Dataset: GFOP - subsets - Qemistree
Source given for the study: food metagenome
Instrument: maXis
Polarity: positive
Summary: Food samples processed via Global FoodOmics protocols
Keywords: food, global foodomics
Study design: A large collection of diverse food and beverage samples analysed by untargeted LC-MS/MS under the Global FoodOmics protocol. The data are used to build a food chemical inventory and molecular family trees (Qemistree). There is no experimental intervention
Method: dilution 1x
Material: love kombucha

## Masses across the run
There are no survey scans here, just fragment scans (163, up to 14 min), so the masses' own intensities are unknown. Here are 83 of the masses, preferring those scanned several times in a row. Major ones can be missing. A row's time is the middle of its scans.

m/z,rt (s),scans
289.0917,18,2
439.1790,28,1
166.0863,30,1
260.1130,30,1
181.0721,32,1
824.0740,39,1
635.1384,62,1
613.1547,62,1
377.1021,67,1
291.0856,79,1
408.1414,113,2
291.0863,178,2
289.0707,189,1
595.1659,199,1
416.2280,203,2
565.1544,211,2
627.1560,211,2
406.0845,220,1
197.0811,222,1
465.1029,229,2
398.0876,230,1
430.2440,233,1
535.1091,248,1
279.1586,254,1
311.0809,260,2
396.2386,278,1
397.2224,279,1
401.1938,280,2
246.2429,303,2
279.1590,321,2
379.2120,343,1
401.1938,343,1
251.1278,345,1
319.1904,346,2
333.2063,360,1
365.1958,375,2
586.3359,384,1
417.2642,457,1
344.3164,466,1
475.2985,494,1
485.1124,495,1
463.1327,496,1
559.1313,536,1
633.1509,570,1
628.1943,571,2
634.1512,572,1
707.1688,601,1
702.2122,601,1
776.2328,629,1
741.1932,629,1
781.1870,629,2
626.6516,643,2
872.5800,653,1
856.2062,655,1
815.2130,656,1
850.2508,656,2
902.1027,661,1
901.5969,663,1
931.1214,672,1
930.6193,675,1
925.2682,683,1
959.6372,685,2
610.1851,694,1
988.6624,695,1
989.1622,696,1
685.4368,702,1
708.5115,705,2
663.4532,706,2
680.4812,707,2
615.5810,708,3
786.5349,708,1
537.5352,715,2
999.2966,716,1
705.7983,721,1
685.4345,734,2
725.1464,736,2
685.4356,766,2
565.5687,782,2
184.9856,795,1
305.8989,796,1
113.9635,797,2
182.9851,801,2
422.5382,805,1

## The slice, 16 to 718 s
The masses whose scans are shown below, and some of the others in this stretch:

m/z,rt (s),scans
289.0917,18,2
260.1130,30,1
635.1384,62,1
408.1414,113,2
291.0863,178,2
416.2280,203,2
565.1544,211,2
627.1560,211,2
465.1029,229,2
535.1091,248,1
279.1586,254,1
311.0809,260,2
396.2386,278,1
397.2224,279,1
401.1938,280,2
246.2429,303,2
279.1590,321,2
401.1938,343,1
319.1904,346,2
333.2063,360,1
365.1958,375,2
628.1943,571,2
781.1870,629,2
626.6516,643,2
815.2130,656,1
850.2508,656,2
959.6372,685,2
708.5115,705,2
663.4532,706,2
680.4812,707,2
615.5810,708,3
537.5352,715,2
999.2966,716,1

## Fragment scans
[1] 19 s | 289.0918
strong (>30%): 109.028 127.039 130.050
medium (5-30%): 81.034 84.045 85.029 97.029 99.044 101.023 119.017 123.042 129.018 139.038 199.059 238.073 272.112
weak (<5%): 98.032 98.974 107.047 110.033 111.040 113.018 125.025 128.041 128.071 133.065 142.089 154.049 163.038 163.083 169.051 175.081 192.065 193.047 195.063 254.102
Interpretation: Composition C12H17O8+; not identified further.
Peaks: 81.034 C5H5O+ | 85.029 C4H5O2+ | 97.029 C5H5O2+ | 99.044 C5H7O2+ | 101.023 C4H5O3+ | 109.028 C6H5O2+ | 127.039 C6H7O3+ | 129.018 C5H5O4+ | 139.038 C7H7O3+ | 199.059 C9H11O5+

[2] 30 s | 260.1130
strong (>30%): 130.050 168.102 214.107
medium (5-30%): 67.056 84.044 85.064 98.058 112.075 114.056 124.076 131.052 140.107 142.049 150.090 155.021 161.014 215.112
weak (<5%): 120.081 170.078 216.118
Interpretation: C11H18NO6+; most likely C11H17NO6 as [M+H]+. No structure assigned. Class: Carboxylic acids and derivatives.
Peaks: 84.044 C4H6NO+ | 85.064 C5H9O+ | 112.075 C6H10NO+ | 114.056 C5H8NO2+ | 120.081 C8H10N+ | 124.076 C7H10NO+ | 130.050 C5H8NO3+ | 140.107 C8H14NO+ | 142.049 C6H8NO3+ | 150.090 C9H12NO+ | 168.102 C9H14NO2+ | 214.107 C10H16NO4+

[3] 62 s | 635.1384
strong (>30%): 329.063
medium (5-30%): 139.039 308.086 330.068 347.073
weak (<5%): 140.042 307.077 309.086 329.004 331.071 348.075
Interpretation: Composition C30H28NaO14+; not identified further. Class: Flavonoids.
Peaks: 139.039 C7H7O3+ | 329.063 C15H14NaO7+ | 347.073 C15H16NaO8+

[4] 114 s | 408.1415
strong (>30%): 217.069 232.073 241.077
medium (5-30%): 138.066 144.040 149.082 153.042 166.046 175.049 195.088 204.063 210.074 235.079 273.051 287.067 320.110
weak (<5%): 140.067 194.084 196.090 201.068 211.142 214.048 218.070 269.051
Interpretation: By mass alone: 149.082 C7H9N4+, 138.066 C6H8N3O+.

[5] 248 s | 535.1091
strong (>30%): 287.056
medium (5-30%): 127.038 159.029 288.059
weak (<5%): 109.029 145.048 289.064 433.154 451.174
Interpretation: Tentatively UNII-Y21Y84KXUM, O=C(O)CC(=O)OCC1OC(Oc2c(-c3ccc(O)cc3)oc3cc(O)cc(O)c3c2=O)C(O)C(O)C1O or a related isomer (C24H22O14, [M+H]+). Class: Flavonoids.
Peaks: 109.029 C6H5O2+ | 127.038 C6H7O3+ | 159.029 C6H7O5+ | 287.056 C15H11O6+

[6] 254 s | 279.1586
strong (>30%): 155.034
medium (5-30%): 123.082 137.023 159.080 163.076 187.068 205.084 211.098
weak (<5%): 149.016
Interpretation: Tentative formulas, best first: C16H23O4+, score 0.23.

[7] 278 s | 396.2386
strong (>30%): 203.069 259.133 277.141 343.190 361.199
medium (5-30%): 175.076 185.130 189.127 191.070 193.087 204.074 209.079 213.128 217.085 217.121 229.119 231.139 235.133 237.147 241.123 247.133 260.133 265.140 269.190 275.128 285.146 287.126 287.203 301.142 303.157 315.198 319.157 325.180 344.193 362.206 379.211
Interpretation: C21H34NO6+; most likely C21H30O6 as [M+NH4]+. No structure assigned.

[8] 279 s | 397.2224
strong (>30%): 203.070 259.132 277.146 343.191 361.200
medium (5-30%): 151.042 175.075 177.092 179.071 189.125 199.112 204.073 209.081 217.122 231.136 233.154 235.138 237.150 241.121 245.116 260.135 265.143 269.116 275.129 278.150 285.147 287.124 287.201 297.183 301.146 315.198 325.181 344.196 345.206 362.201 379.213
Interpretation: C21H33O7+; most likely C21H32O7 as [M+H]+. No structure assigned.
Peaks: 175.075 C11H11O2+ | 177.092 C11H13O2+ | 179.071 C10H11O3+ | 199.112 C14H15O+ | 203.070 C12H11O3+ | 209.081 C11H13O4+ | 217.122 C14H17O2+ | 233.154 C15H21O2+ | 265.143 C15H21O4+ | 285.147 C18H21O3+ | 287.201 C19H27O2+ | 325.181 C21H25O3+ | 343.191 C21H27O4+ | 361.200 C21H29O5+ | 379.213 C21H31O6+

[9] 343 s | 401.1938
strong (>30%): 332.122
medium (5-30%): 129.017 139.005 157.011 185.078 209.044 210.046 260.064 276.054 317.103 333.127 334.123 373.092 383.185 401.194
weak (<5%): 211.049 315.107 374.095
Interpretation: C21H30NaO6+; most likely C21H30O6 as [M+Na]+. No structure assigned. This ion alone may not settle the call.
Peaks: 129.017 C5H5O4+ | 157.011 C4H6NaO5+ | 185.078 C7H14NaO4+ | 209.044 C10H9O5+ | 332.122 C16H21NaO6+• | 401.194 precursor

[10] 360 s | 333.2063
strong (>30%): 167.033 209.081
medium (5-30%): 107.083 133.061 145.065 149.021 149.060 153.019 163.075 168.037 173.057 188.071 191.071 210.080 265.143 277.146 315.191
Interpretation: Tentative composition C20H29O4+. This ion alone may not settle the call.
Peaks: 145.065 C10H9O+ | 149.060 C9H9O2+ | 153.019 C7H5O4+ | 163.075 C10H11O2+ | 191.071 C11H11O3+ | 209.081 C11H13O4+ | 265.143 C15H21O4+

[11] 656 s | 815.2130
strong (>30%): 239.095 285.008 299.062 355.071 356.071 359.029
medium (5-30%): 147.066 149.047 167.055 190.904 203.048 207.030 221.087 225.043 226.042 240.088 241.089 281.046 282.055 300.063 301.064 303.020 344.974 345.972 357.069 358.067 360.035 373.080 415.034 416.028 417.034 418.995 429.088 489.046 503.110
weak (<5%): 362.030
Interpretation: Reads as siloxane background ion.

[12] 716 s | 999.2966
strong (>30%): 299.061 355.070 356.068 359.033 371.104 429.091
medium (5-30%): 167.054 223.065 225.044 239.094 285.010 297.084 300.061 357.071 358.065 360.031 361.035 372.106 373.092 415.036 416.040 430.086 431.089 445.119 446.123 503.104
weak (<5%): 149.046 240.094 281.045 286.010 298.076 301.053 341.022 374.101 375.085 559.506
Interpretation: Reads as siloxane background ion.

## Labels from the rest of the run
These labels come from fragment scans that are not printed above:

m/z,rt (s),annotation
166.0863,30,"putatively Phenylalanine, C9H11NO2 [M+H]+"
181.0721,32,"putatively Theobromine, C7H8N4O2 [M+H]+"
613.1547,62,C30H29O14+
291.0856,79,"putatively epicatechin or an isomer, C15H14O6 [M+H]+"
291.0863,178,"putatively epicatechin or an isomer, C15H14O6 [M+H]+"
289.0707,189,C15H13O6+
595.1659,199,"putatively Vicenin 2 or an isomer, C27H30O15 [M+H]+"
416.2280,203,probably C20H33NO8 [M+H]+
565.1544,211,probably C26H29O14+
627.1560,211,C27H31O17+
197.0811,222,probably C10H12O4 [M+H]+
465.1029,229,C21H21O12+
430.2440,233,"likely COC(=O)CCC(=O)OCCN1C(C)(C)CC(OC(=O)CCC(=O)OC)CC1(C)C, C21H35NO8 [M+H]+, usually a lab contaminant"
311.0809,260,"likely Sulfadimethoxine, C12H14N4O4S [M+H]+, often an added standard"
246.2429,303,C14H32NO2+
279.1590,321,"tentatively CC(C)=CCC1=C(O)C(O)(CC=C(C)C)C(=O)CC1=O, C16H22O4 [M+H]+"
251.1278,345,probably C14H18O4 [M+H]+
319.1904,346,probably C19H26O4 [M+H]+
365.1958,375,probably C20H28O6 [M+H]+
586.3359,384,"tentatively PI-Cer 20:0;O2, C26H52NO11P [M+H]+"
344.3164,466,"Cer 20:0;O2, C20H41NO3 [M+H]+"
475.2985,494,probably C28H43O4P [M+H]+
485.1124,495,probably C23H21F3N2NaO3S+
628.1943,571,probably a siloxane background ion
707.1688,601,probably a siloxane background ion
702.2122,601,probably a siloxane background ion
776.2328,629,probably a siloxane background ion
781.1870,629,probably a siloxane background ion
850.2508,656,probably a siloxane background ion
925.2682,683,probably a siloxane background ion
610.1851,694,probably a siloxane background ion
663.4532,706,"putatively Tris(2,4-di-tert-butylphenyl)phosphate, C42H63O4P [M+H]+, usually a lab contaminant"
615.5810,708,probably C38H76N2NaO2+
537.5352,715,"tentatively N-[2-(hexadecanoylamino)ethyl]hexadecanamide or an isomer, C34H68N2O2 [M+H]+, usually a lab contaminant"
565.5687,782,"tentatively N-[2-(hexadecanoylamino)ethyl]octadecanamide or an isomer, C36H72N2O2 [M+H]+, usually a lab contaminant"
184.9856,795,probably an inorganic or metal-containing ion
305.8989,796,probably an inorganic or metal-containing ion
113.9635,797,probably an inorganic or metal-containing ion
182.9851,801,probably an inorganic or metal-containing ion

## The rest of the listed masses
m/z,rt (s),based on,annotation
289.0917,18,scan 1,C12H17O8+
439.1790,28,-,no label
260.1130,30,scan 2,probably C11H17NO6 [M+H]+
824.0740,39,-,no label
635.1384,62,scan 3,C30H28NaO14+
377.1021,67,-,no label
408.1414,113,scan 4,no label
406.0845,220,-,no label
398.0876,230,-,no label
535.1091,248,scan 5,"tentatively UNII-Y21Y84KXUM or an isomer, C24H22O14 [M+H]+"
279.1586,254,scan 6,no label
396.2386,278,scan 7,probably C21H30O6 [M+NH4]+
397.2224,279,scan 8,probably C21H32O7 [M+H]+
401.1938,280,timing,probably [M+Na]+ of the molecule that gives 396.2386 (C21H30O6)
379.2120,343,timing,probably [M+H]+ of the molecule that gives 401.1938 (C21H30O6)
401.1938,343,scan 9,probably C21H30O6 [M+Na]+
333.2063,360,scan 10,tentatively C20H29O4+
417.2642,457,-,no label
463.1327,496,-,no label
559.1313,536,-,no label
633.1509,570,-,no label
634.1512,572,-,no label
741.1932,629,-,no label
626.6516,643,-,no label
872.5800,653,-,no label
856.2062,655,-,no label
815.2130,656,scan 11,probably a siloxane background ion
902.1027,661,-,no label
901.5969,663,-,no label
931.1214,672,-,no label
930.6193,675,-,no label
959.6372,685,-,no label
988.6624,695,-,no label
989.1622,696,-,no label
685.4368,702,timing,"probably [M+Na]+ of the molecule that gives 663.4532 (putatively Tris(2,4-di-tert-butylphenyl)phosphate), usually a lab contaminant"
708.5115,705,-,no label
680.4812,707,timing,"probably [M+NH4]+ of the molecule that gives 663.4532 (putatively Tris(2,4-di-tert-butylphenyl)phosphate), usually a lab contaminant"
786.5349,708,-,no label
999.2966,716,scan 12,probably a siloxane background ion
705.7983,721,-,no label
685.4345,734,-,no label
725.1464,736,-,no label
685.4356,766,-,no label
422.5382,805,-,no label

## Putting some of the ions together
- At 278 s, 2 masses probably come from one molecule, C21H30O6: 396.2386 [M+NH4]+ and 401.1938 [M+Na]+.
- At 343 s, 2 masses probably come from one molecule, C21H30O6: 401.1938 [M+Na]+ and 379.2120 [M+H]+.
- At 706 s, 3 masses probably come from one molecule, putatively Tris(2,4-di-tert-butylphenyl)phosphate (C42H63O4P), usually a lab contaminant: 663.4532 [M+H]+, 685.4368 [M+Na]+ and 680.4812 [M+NH4]+.